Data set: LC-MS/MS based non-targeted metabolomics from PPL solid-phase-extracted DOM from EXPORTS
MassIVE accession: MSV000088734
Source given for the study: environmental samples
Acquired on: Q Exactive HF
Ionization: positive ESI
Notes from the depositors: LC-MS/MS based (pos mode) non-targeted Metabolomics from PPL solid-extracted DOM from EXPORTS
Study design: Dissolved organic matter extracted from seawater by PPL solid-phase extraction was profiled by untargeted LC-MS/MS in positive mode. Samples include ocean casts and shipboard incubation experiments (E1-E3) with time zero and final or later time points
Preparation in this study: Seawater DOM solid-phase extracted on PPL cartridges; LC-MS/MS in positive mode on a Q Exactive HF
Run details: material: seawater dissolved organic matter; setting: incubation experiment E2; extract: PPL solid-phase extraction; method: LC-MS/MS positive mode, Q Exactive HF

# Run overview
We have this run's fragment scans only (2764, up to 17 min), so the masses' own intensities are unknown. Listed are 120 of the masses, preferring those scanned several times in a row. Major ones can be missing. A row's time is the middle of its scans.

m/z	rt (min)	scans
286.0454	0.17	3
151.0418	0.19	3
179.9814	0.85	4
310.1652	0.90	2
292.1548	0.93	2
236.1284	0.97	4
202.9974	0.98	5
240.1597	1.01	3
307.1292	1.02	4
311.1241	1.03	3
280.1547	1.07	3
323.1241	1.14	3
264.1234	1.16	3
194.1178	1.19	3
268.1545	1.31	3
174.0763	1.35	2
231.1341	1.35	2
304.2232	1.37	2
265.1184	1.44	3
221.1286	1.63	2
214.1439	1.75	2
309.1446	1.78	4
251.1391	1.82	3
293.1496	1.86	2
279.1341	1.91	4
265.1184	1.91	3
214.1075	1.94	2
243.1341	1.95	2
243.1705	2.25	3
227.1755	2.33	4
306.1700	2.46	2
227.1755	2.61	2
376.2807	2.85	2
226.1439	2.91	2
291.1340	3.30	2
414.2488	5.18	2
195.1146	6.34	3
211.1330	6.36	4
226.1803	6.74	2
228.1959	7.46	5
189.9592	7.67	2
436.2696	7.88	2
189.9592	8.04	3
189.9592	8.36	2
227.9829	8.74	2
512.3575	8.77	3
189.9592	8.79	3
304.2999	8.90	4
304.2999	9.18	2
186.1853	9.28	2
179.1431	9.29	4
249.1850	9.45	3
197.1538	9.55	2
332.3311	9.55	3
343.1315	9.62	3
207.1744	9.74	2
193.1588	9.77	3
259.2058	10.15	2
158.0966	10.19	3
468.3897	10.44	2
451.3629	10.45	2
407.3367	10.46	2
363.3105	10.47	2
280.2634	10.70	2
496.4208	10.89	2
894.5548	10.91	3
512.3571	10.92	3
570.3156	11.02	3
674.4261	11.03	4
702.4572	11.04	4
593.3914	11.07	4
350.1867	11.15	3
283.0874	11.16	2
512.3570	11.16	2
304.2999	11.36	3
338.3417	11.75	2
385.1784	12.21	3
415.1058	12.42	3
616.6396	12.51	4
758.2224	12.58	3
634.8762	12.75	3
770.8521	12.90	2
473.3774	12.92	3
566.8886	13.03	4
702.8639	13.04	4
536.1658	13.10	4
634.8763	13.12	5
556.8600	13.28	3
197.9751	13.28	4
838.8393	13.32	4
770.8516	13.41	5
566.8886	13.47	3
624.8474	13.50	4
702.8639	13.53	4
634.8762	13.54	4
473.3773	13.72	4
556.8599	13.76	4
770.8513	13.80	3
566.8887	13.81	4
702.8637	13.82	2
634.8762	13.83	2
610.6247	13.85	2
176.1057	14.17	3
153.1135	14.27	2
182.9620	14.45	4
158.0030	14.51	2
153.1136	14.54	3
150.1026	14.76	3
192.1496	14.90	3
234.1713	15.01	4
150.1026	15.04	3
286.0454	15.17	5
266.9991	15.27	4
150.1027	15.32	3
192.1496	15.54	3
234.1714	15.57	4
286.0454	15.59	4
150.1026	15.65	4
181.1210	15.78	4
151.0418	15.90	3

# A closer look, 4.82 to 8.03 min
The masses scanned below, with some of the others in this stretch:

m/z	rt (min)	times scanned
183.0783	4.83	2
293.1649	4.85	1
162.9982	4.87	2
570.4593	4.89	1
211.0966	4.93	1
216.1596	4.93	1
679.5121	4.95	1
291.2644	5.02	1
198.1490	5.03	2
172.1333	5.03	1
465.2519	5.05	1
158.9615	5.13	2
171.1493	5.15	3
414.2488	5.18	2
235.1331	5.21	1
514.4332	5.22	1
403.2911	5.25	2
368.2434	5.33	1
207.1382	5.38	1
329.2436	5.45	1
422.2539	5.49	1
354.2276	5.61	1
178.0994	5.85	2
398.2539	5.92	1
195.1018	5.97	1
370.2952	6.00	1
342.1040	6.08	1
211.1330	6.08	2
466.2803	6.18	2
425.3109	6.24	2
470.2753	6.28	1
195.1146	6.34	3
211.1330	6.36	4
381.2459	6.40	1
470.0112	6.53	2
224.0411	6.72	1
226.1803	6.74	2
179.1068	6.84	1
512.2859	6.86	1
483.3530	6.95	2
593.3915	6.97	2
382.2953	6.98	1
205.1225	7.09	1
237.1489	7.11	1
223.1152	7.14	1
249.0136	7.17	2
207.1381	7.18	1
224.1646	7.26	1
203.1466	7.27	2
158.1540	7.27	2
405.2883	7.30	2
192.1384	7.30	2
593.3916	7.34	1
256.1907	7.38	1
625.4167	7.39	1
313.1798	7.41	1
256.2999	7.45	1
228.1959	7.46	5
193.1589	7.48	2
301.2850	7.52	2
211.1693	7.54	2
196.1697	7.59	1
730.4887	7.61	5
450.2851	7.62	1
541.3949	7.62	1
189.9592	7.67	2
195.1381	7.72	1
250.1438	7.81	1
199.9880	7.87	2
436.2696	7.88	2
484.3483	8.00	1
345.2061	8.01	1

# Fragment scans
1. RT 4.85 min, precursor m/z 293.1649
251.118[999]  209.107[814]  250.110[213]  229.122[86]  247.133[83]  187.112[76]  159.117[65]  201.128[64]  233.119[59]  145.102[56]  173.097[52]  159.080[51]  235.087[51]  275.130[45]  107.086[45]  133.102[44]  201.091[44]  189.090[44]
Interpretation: Ion formula probably C19H21N2O+.
Peak assignments:
251.118 C16H15N2O+ loss of C3H6
250.110 C16H14N2O+•
235.087 C15H11N2O+ loss of C4H10
209.107 C14H13N2+ loss of C5H8O
201.128 C14H17O+ loss of C5H4N2
187.112 C13H15O+
173.097 C12H13O+
159.117 C12H15+
159.080 C11H11O+
145.102 C11H13+
133.102 C10H13+
107.086 C8H11+

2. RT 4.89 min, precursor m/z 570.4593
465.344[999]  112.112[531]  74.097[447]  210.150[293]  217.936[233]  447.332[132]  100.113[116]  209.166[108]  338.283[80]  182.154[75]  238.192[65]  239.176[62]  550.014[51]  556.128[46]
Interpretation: Fragments with one fitting formula: 112.112 C7H14N+, 100.113 C6H14N+, 74.097 C4H12N+. No confident formula. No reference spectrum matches.

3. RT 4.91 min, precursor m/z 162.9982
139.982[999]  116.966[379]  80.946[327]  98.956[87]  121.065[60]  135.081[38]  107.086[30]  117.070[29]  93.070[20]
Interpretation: Likely inorganic or metal-containing ion.

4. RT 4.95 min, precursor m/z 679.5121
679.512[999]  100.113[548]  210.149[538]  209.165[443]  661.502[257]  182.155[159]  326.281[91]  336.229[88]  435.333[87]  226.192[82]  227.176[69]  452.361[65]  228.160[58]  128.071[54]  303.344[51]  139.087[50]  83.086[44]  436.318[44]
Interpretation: Tentatively O=C1CCCCC(=O)NCCCCCCNC(=O)CCCCC(=O)NCCCCCCNC(=O)CCCCC(=O)NCCCCCCN1 or a related isomer (C36H66N6O6, [M+H]+). Class: Lactams.
Candidates for C36H66N6O6 [M+H]+, with the chance of each:
35% O=C1CCCCC(=O)NCCCCCCNC(=O)CCCCC(=O)NCCCCCCNC(=O)CCCCC(=O)NCCCCCCN1
65% other
Peak assignments:
679.512 C36H67N6O6+ (precursor)
661.502 C36H65N6O5+ loss of H2O
452.361 C24H46N5O3+
436.318 C24H42N3O4+
435.333 C24H43N4O3+
336.229 C18H30N3O3+
326.281 C18H36N3O2+
228.160 C12H22NO3+
227.176 C12H23N2O2+
226.192 C12H24N3O+
210.149 C12H20NO2+
209.165 C12H21N2O+
182.155 C11H20NO+
139.087 C7H11N2O+
128.071 C6H10NO2+
100.113 C6H14N+
83.086 C6H11+

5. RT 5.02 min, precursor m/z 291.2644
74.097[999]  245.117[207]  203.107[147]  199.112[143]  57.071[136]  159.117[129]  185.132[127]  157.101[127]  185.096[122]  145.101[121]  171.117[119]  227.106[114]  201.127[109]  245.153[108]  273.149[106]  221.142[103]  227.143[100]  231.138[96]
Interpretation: Fragments with one fitting formula: 74.097 C4H12N+, 57.071 C4H9+. No confident formula. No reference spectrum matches.

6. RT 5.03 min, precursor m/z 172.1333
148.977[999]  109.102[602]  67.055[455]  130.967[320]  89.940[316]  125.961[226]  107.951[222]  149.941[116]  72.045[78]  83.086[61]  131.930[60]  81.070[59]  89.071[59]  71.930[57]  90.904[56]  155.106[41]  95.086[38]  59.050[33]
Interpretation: Ion C9H18NO2+, likely [M+NH4]+ of C9H14O2; structure open. Some main peaks are unassigned, so the spectrum may be mixed.

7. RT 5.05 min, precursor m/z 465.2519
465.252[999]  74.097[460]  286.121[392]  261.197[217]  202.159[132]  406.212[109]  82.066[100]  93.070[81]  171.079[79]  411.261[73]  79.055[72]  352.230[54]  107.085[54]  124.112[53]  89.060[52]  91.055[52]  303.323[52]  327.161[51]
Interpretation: Fragments with one fitting formula: 124.112 C8H14N+, 107.085 C8H11+, 93.070 C7H9+, 91.055 C7H7+, 89.060 C4H9O2+, 82.066 C5H8N+, 79.055 C6H7+, 74.097 C4H12N+. No confident formula. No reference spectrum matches.

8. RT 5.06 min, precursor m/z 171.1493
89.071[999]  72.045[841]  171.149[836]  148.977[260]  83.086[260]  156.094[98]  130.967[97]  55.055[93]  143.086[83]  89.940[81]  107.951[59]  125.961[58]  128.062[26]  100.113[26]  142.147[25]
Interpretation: [M+H]+ of C9H18N2O; best candidate, uncertain: 3-Cyclohexyl-1,1-dimethylurea, CN(C)C(=O)NC1CCCCC1.
Candidates for C9H18N2O [M+H]+, with the chance of each:
55% 3-Cyclohexyl-1,1-dimethylurea, CN(C)C(=O)NC1CCCCC1
45% other
Peak assignments:
171.149 C9H19N2O+ (precursor)
89.071 C3H9N2O+ loss of C6H10
83.086 C6H11+ loss of C3H8N2O
72.045 C3H6NO+ loss of C6H13N
55.055 C4H7+

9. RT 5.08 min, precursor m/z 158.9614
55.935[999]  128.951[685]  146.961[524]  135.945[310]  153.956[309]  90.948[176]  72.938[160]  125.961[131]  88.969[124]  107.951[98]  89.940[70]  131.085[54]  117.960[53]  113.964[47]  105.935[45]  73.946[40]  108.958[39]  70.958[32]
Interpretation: Likely salt cluster ion.

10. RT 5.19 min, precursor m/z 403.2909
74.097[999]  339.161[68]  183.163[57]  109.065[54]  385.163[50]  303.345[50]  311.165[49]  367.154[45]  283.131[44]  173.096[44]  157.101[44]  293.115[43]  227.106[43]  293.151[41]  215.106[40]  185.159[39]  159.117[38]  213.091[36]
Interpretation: Fragments with one fitting formula: 109.065 C7H9O+, 74.097 C4H12N+. No confident formula. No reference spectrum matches.

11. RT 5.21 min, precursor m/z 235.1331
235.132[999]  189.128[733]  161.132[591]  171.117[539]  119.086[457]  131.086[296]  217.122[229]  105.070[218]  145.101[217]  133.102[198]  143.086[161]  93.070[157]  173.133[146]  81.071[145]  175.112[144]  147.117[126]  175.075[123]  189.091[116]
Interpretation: Ion C14H19O3+, likely [M+H]+ of C14H18O3; structure open.
Peak assignments:
235.132 C14H19O3+ (precursor)
217.122 C14H17O2+ loss of H2O
189.128 C13H17O+ loss of CH2O2
189.091 C12H13O2+ loss of C2H6O
175.112 C12H15O+ loss of C2H4O2
175.075 C11H11O2+ loss of C3H8O
173.133 C13H17+ loss of CH2O3
171.117 C13H15+ loss of CH2O2 + H2O
161.132 C12H17+ loss of C2H2O3
147.117 C11H15+ loss of C3H4O3
145.101 C11H13+ loss of C3H6O3
143.086 C11H11+ loss of C3H8O3
133.102 C10H13+
131.086 C10H11+
119.086 C9H11+
105.070 C8H9+
93.070 C7H9+
81.071 C6H9+

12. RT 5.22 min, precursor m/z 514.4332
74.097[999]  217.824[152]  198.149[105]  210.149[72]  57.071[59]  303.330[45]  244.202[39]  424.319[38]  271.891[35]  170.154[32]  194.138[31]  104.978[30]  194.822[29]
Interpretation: Fragments with one fitting formula: 74.097 C4H12N+. No confident formula. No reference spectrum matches.

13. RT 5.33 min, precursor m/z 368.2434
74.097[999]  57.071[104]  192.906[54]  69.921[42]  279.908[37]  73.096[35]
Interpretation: Ion formula probably C20H34NO5+.
Peak assignments:
74.097 C4H12N+
57.071 C4H9+

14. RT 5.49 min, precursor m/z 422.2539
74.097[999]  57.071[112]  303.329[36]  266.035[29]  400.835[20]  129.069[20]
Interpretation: Fragments with one fitting formula: 74.097 C4H12N+. Formula candidates: C23H36NO6+ 0.37. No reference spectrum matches.

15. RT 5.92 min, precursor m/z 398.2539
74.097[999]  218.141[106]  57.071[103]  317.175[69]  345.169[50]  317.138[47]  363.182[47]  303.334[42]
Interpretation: Formula candidates: C21H36NO6+ 0.60. If C21H36NO6+: fragments: 317.175 C19H25O4+, 74.097 C4H12N+, 57.071 C4H9+. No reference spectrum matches.

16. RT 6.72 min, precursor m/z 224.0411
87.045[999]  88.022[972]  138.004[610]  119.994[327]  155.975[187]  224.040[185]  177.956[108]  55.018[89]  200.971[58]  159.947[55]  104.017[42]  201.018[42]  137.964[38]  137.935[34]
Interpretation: Ion C7H14NO3S2+, likely [M+H]+ of C7H13NO3S2; structure open.
Peak assignments:
224.040 C7H14NO3S2+ (precursor)
138.004 C3H8NOS2+ loss of C4H6O2
119.994 C3H6NS2+
104.017 C3H6NOS+
88.022 C3H6NS+
87.045 C4H7O2+
55.018 C3H3O+

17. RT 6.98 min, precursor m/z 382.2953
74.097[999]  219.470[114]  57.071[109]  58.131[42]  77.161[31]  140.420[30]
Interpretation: The ion is C22H40NO4+.
Peak assignments:
74.097 C4H12N+
57.071 C4H9+

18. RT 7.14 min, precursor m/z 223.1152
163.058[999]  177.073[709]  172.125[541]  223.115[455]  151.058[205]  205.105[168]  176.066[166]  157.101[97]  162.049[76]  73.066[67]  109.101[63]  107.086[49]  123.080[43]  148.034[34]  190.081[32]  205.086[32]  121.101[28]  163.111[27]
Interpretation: The ion is C13H19OS+.
Peak assignments:
223.115 C13H19OS+ (precursor)
205.105 C13H17S+ loss of H2O
177.073 C11H13S+ loss of C2H6O
176.066 C11H12S+•
172.125 C13H16+•
163.058 C10H11S+ loss of C3H8O
157.101 C12H13+
151.058 C9H11S+ loss of C4H8O
123.080 C8H11O+
109.101 C8H13+
107.086 C8H11+
73.066 C4H9O+

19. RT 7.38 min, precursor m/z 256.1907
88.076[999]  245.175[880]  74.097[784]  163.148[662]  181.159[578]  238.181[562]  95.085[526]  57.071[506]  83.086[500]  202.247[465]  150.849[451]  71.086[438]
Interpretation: The ion is C14H26NO3+.
Peak assignments:
238.181 C14H24NO2+ loss of H2O
181.159 C12H21O+ loss of C2H5NO2
163.148 C12H19+ loss of C2H7NO3
95.085 C7H11+
88.076 C4H10NO+
83.086 C6H11+
74.097 C4H12N+
71.086 C5H11+
57.071 C4H9+

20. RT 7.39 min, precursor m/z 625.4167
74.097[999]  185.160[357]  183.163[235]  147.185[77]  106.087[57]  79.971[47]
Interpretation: Fragments with one fitting formula: 106.087 C4H12NO2+, 74.097 C4H12N+. No confident formula. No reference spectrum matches.

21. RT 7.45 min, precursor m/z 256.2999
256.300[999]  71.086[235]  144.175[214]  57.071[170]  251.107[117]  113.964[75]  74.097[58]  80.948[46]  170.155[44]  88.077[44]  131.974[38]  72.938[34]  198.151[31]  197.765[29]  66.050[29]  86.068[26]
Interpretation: The ion is C17H38N+.
Peak assignments:
256.300 C17H38N+ (precursor)
144.175 C9H22N+
74.097 C4H12N+
71.086 C5H11+
57.071 C4H9+

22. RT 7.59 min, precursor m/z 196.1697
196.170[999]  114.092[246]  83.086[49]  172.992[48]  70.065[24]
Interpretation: Ion C12H22NO+, likely [M+H]+ of C12H21NO; structure open.
Peak assignments:
196.170 C12H22NO+ (precursor)
114.092 C6H12NO+ loss of C6H10
83.086 C6H11+
70.065 C4H8N+

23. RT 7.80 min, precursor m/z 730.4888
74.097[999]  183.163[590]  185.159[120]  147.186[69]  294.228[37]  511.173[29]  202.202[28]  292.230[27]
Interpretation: Fragments with one fitting formula: 74.097 C4H12N+. Formula candidates: C42H68NO9+ 0.52. The first would be C42H67NO9 as [M+H]+. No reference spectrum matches.

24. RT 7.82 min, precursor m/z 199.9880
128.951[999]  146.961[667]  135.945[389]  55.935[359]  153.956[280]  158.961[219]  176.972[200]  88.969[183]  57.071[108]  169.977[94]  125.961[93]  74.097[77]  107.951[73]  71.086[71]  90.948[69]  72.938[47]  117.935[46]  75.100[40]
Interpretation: Likely inorganic or metal-containing ion.

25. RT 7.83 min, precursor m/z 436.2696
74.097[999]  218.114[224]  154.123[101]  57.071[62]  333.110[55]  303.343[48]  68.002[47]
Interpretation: Ion formula probably C24H38NO6+.
Peak assignments:
154.123 C9H16NO+
74.097 C4H12N+
57.071 C4H9+

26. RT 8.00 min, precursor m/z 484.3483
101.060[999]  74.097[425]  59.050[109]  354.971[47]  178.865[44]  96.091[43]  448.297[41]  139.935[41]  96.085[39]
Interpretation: The ion is C23H50NO9+.
Peak assignments:
101.060 C5H9O2+
59.050 C3H7O+

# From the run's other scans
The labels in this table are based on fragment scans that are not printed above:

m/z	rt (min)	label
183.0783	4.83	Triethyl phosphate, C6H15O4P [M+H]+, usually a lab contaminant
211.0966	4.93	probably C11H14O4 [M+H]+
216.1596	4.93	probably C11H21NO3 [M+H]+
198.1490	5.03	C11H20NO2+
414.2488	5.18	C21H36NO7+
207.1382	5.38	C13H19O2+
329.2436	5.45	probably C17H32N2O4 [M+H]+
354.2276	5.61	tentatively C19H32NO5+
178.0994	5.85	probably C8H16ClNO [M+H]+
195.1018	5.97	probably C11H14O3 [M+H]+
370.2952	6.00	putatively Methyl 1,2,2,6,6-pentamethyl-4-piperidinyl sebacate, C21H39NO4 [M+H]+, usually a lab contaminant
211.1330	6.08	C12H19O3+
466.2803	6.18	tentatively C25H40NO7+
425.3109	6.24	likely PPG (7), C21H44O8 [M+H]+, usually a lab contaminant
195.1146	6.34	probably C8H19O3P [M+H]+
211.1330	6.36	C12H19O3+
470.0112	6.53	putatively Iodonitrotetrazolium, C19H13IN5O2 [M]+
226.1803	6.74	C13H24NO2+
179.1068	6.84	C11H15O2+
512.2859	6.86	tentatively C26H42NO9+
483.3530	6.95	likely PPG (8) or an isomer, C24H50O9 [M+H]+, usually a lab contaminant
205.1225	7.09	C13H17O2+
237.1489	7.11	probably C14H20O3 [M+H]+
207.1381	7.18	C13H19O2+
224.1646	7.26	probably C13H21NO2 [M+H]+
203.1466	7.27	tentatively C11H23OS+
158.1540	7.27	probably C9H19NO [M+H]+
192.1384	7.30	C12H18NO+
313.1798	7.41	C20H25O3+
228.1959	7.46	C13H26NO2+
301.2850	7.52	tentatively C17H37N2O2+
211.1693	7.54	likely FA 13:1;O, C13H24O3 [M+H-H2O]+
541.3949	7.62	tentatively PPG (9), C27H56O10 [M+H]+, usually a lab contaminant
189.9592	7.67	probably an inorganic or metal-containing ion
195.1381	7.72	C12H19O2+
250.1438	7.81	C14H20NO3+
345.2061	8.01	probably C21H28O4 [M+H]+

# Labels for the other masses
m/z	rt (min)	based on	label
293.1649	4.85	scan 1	tentatively C19H21N2O+
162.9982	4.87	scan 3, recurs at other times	probably an inorganic or metal-containing ion (perhaps background, or a peak's tail)
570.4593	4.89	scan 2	unlabelled
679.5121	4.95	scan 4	tentatively O=C1CCCCC(=O)NCCCCCCNC(=O)CCCCC(=O)NCCCCCCNC(=O)CCCCC(=O)NCCCCCCN1 or an isomer, C36H66N6O6 [M+H]+, usually a lab contaminant
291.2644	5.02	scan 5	unlabelled
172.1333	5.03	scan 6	probably C9H14O2 [M+NH4]+ (the spectrum may be mixed)
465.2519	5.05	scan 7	unlabelled
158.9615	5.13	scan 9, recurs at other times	probably a salt cluster ion (perhaps background, or a peak's tail)
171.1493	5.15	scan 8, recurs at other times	tentatively 3-Cyclohexyl-1,1-dimethylurea, C9H18N2O [M+H]+ (perhaps background, or a peak's tail)
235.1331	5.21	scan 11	probably C14H18O3 [M+H]+
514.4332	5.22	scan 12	unlabelled
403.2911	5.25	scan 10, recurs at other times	unlabelled (perhaps background, or a peak's tail)
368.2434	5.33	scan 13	tentatively C20H34NO5+
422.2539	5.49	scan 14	unlabelled
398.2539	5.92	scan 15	unlabelled
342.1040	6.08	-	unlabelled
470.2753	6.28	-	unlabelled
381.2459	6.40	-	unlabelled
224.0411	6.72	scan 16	probably C7H13NO3S2 [M+H]+
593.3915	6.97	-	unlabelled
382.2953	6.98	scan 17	C22H40NO4+
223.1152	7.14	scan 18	C13H19OS+
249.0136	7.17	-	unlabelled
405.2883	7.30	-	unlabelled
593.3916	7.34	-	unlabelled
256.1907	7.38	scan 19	C14H26NO3+
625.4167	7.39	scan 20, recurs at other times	unlabelled (perhaps background, or a peak's tail)
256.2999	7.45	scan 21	C17H38N+
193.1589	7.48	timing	probably [M+H-2H2O]+ of the molecule that gives 211.1693 (likely FA 13:1;O)
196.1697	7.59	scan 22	probably C12H21NO [M+H]+
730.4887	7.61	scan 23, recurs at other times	unlabelled (perhaps background, or a peak's tail)
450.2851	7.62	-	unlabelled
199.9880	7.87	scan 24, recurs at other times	probably an inorganic or metal-containing ion (perhaps background, or a peak's tail)
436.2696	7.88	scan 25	tentatively C24H38NO6+
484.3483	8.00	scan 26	C23H50NO9+

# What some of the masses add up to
- At 7.54 min, 2 masses probably come from one molecule, likely FA 13:1;O (C13H24O3): 211.1693 [M+H-H2O]+ and 193.1589 [M+H-2H2O]+.